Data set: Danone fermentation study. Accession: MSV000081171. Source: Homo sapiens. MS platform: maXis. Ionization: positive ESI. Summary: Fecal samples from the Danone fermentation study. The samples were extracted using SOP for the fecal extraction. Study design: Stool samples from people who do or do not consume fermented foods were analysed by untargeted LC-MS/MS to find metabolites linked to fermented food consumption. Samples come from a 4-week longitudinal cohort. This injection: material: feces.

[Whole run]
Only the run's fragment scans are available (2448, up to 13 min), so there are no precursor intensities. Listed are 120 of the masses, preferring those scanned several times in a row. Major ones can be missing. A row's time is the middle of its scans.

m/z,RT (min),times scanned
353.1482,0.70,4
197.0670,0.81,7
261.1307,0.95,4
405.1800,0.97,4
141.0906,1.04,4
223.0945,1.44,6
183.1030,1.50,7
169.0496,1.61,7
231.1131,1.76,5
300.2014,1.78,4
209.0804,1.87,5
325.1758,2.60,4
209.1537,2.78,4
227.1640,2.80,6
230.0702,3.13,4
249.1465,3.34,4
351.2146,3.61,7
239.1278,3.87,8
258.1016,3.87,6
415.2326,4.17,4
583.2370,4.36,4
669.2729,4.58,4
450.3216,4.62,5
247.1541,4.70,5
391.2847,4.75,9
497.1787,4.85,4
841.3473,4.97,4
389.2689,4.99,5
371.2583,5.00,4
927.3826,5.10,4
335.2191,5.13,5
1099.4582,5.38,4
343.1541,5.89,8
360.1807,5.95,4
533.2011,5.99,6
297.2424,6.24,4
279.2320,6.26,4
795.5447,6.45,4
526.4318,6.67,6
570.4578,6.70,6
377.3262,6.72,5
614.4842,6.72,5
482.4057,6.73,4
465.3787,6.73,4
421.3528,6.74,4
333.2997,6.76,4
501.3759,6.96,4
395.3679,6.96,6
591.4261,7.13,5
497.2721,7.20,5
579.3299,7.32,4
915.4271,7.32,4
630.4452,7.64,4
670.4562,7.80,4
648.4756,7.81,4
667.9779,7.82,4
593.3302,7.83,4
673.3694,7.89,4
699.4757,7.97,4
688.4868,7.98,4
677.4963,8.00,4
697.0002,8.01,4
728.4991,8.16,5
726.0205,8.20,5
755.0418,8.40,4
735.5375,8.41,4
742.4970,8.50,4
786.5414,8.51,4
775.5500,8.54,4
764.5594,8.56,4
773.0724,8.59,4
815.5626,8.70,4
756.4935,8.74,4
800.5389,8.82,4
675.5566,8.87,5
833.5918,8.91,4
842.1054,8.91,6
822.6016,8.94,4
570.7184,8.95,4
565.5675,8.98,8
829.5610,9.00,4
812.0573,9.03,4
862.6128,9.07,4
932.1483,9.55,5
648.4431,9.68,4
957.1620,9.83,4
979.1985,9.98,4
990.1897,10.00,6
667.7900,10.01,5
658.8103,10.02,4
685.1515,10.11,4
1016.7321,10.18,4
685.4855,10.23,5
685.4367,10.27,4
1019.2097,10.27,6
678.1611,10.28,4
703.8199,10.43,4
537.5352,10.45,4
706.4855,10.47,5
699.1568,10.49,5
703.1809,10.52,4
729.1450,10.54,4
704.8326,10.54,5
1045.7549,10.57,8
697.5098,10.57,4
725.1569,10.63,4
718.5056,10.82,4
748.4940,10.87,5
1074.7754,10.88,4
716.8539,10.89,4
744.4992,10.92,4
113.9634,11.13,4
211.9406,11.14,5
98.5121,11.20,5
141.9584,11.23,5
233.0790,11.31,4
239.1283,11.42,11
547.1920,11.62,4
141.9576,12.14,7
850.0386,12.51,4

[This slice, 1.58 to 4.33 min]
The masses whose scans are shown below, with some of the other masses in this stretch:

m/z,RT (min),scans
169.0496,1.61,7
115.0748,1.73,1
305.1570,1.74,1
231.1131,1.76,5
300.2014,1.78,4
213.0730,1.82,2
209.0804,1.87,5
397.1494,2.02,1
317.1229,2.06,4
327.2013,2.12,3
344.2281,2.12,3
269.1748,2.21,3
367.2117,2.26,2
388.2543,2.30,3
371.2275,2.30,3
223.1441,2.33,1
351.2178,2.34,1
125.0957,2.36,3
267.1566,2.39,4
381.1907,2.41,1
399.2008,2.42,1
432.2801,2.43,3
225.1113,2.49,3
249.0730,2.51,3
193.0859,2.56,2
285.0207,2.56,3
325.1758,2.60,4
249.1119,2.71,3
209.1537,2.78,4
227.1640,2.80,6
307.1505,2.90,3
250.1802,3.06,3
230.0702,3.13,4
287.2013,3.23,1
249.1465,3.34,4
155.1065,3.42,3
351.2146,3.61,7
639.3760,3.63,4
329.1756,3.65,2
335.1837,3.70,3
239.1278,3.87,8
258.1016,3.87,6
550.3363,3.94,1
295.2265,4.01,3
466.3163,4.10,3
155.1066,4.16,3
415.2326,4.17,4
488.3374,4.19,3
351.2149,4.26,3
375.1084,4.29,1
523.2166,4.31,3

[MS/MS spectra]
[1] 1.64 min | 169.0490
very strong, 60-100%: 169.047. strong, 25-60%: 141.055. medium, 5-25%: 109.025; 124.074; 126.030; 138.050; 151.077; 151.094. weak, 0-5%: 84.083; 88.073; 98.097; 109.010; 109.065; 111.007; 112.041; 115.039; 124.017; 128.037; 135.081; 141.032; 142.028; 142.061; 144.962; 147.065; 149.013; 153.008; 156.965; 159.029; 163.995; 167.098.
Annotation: Losses from the precursor: CO to 141.055. Fragments with one fitting formula: 141.055 C7H9O3+, 115.039 C5H7O3+, 109.065 C7H9O+.

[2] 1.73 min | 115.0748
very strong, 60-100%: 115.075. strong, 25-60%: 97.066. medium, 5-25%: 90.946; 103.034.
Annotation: The ion is C6H11O2+. This scan alone may not settle the call.

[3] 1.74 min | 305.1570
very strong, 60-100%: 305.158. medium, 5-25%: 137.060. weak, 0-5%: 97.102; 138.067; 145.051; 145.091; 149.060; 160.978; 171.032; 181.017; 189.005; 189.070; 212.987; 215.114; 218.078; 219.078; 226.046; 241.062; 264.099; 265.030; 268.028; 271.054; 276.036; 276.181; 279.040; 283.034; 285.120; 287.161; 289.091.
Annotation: The ion is C12H26NaO7+. This ion alone may not settle the call.

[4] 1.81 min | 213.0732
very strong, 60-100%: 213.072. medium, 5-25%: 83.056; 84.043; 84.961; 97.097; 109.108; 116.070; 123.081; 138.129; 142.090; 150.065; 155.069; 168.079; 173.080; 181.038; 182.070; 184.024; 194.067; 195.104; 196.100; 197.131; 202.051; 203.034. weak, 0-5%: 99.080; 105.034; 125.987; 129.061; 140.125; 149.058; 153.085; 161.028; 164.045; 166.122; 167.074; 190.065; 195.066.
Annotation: Tentative composition C8H14NaO5+. The call may need more than this one scan.

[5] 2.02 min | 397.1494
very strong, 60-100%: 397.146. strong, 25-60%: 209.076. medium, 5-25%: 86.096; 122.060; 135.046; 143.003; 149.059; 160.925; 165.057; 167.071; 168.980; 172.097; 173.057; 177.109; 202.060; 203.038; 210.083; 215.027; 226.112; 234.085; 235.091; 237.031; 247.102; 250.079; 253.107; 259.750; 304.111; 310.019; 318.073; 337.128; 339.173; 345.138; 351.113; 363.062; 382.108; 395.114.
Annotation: Losses from the precursor: C2H4O2 to 337.128. Fragments with one fitting formula: 122.060 C7H8NO+, 86.096 C5H12N+. Commonly read as 86.096 (leucine or isoleucine immonium), though other structures fit.

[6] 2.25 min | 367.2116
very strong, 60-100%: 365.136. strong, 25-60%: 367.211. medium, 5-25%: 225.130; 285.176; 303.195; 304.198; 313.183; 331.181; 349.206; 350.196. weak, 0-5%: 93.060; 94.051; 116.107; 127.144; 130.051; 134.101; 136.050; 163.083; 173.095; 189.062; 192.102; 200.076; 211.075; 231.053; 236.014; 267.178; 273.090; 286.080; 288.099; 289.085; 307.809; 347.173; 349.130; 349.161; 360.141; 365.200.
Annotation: Tentative composition C20H31O6+. Much of the strong signal is not assigned to this ion.

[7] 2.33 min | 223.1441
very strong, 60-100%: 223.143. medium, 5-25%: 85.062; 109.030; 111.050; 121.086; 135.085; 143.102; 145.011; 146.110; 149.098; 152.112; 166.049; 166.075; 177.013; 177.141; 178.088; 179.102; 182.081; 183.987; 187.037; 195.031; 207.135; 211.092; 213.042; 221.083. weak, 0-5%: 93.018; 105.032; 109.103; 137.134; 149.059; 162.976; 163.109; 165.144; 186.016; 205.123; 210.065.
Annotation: Tentative composition C12H19N2O2+.

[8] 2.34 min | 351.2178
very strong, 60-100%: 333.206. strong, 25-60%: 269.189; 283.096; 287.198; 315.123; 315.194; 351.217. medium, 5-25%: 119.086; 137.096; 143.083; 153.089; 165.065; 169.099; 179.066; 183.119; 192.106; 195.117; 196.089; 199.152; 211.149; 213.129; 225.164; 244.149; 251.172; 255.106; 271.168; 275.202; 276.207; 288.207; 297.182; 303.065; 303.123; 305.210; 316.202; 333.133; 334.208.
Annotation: Losses from the precursor: H2O to 333.206. Fragments with one fitting formula: 137.096 C9H13O+, 119.086 C9H11+.

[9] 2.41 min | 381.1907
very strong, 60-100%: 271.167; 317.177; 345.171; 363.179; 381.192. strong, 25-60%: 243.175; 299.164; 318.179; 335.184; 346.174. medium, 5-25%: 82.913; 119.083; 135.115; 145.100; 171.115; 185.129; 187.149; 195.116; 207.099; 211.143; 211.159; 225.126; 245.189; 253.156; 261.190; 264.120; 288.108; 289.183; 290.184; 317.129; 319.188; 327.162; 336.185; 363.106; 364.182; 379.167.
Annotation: The ion is C20H29O7+.

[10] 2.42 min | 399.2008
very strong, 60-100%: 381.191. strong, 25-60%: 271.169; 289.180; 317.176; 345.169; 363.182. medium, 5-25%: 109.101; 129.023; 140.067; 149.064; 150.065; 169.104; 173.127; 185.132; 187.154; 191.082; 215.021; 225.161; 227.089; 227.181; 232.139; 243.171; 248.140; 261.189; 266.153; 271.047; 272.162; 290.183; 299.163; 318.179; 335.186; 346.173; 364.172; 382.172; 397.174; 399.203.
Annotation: Tentative composition C20H31O8+.
Peaks:
109.101 = C8H13+
185.132 = C14H17+
248.140 = C15H20O3+•
271.169 = C18H23O2+
289.180 = C18H25O3+
299.163 = C19H23O3+
335.186 = C19H27O5+ (CH2O2 + H2O lost)
345.169 = C20H25O5+ (3 H2O lost)
381.191 = C20H29O7+ (H2O lost)
399.203 = C20H31O8+ (precursor)

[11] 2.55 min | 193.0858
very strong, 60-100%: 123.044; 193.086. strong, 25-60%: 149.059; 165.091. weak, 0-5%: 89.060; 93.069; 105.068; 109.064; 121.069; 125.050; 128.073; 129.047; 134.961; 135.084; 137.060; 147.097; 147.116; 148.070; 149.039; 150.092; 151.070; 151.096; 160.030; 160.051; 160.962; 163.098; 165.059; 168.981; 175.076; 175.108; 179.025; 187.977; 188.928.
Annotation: The ion is C11H13O3+.
Peaks:
93.069 = C7H9+
109.064 = C7H9O+ (C4H4O2 lost)
123.044 = C7H7O2+ (C4H6O lost)
149.059 = C9H9O2+ (C2H4O lost)
165.091 = C10H13O2+ (CO lost)
193.086 = C11H13O3+ (precursor)

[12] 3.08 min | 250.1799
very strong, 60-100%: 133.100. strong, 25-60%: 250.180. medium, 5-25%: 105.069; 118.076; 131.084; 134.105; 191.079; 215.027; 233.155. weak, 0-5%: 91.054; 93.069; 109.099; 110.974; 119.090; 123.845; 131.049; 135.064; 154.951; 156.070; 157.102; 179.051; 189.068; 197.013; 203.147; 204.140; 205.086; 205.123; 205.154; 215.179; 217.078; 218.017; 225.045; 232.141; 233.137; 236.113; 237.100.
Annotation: The ion is C15H24NO2+.
Peaks:
105.069 = C8H9+
133.100 = C10H13+
250.180 = C15H24NO2+ (precursor)

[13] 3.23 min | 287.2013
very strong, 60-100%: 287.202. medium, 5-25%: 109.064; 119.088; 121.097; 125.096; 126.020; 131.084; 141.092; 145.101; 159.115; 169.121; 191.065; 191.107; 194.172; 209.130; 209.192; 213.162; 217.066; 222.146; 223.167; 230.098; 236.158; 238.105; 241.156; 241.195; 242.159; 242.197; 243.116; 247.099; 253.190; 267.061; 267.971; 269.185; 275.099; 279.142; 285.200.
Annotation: Losses from the precursor: CH2O2 to 241.195. Fragments with one fitting formula: 145.101 C11H13+, 125.096 C8H13O+.

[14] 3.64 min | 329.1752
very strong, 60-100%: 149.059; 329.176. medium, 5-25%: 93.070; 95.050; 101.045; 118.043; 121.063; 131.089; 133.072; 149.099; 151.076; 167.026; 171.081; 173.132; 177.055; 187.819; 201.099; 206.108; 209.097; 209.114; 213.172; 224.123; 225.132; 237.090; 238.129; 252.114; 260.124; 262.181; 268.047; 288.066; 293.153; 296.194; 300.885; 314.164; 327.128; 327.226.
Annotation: The ion is C20H25O4+.
Peaks:
93.070 = C7H9+
149.059 = C9H9O2+
151.076 = C9H11O2+
171.081 = C12H11O+
173.132 = C13H17+
177.055 = C10H9O3+
206.108 = C16H14+•
209.097 = C15H13O+
293.153 = C20H21O2+ (2 H2O lost)
329.176 = C20H25O4+ (precursor)

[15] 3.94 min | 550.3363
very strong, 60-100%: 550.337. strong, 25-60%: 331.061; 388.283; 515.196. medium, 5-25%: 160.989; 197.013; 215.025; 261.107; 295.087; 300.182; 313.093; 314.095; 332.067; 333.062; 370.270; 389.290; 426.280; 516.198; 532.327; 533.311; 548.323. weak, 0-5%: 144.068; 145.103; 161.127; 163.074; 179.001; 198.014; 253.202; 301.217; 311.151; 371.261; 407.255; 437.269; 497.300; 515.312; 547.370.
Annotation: Tentative composition C30H48NO8+. This scan alone may not settle the call.

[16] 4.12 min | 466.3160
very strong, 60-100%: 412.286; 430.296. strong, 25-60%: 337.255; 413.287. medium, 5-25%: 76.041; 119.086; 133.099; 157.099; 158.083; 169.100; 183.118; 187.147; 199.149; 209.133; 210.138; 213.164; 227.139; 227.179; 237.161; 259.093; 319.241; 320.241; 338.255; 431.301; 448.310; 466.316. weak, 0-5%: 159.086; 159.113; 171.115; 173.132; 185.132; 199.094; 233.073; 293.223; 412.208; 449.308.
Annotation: Level 2: glycocholic acid | C26H43NO6 | [M+H]+ | CC(CCC(=O)NCC(=O)O)C1CCC2C3C(O)CC4CC(O)CCC4(C)C3CC(O)C12C A positional isomer or stereoisomer could give the same spectrum. (Lipids and lipid-like molecules / Steroids and steroid derivatives).
Peaks:
169.100 = C13H13+
173.132 = C13H17+
185.132 = C14H17+
187.147 = C14H19+
199.149 = C15H19+
209.133 = C16H17+
213.164 = C16H21+
227.179 = C17H23+
319.241 = C24H31+
430.296 = C26H40NO4+ (2 H2O lost)
466.316 = C26H44NO6+ (precursor)

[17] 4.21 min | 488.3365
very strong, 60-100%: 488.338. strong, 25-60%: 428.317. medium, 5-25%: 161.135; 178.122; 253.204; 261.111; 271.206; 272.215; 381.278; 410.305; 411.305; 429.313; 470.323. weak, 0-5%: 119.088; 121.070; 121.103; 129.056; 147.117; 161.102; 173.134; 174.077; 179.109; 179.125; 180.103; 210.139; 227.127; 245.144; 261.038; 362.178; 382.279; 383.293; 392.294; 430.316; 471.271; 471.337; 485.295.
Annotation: Ion C29H46NO5+, likely [M+H]+ of C29H45NO5; structure open. Likely class: Steroids and steroid derivatives.
Peaks:
147.117 = C11H15+
178.122 = C11H16NO+
227.127 = C12H19O4+
261.111 = C15H17O4+
381.278 = C26H37O2+
383.293 = C26H39O2+
392.294 = C27H38NO+
410.305 = C27H40NO2+ (C2H6O3 lost)
428.317 = C27H42NO3+ (C2H4O2 lost)
488.338 = C29H46NO5+ (precursor)

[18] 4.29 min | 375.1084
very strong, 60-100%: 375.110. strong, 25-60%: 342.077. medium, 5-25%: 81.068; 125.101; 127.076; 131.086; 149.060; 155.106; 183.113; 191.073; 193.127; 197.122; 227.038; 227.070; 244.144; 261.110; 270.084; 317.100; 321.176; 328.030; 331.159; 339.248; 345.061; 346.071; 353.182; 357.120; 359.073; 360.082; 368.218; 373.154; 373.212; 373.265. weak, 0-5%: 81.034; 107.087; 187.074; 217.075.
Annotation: Fragments with one fitting formula: 131.086 C10H11+, 81.034 C5H5O+.

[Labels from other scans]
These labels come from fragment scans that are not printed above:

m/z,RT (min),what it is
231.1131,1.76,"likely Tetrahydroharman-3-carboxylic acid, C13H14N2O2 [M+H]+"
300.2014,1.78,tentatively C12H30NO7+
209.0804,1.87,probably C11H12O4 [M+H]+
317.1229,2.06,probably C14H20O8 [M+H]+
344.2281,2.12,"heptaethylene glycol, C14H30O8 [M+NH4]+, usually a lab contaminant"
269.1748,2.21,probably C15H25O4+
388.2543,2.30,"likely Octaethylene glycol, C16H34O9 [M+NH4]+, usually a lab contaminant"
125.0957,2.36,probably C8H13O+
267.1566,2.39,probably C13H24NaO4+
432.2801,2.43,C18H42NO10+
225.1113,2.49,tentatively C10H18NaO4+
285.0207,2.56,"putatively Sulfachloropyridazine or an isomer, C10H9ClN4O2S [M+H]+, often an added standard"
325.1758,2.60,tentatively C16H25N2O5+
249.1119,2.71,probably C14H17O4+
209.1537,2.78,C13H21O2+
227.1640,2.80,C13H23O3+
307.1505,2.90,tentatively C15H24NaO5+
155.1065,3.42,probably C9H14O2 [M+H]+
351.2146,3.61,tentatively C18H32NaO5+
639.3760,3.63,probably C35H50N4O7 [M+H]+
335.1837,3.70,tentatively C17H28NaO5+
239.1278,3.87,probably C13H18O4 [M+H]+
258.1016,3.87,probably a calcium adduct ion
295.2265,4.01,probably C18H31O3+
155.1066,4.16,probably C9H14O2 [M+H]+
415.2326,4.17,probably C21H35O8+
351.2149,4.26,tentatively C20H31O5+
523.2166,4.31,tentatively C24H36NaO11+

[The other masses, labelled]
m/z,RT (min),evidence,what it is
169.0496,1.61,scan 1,not assigned
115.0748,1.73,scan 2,probably C6H11O2+
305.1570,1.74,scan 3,probably C12H26NaO7+
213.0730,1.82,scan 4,tentatively C8H14NaO5+
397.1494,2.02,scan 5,not assigned
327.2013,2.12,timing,"probably [M+H]+ of the molecule that gives 344.2281 (heptaethylene glycol), usually a lab contaminant"
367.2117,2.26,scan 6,tentatively C20H31O6+ (the spectrum may be mixed)
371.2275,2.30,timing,"probably [M+H]+ of the molecule that gives 388.2543 (likely Octaethylene glycol), usually a lab contaminant"
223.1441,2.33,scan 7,tentatively C12H19N2O2+
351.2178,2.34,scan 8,not assigned
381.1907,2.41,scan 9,probably C20H29O7+
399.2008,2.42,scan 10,tentatively C20H31O8+
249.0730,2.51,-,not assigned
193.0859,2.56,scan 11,C11H13O3+
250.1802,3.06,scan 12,C15H24NO2+
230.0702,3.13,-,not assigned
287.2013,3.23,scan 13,not assigned
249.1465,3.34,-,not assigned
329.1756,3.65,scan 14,C20H25O4+
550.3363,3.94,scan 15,tentatively C30H48NO8+
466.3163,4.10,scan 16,"putatively glycocholic acid, C26H43NO6 [M+H]+"
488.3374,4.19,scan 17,probably C29H45NO5 [M+H]+
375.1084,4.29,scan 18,not assigned

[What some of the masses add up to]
- At 2.12 min, 2 masses probably come from one molecule, heptaethylene glycol (C14H30O8), usually a lab contaminant: 344.2281 [M+NH4]+ and 327.2013 [M+H]+.
- At 2.30 min, 2 masses probably come from one molecule, likely Octaethylene glycol (C16H34O9), usually a lab contaminant: 388.2543 [M+NH4]+ and 371.2275 [M+H]+.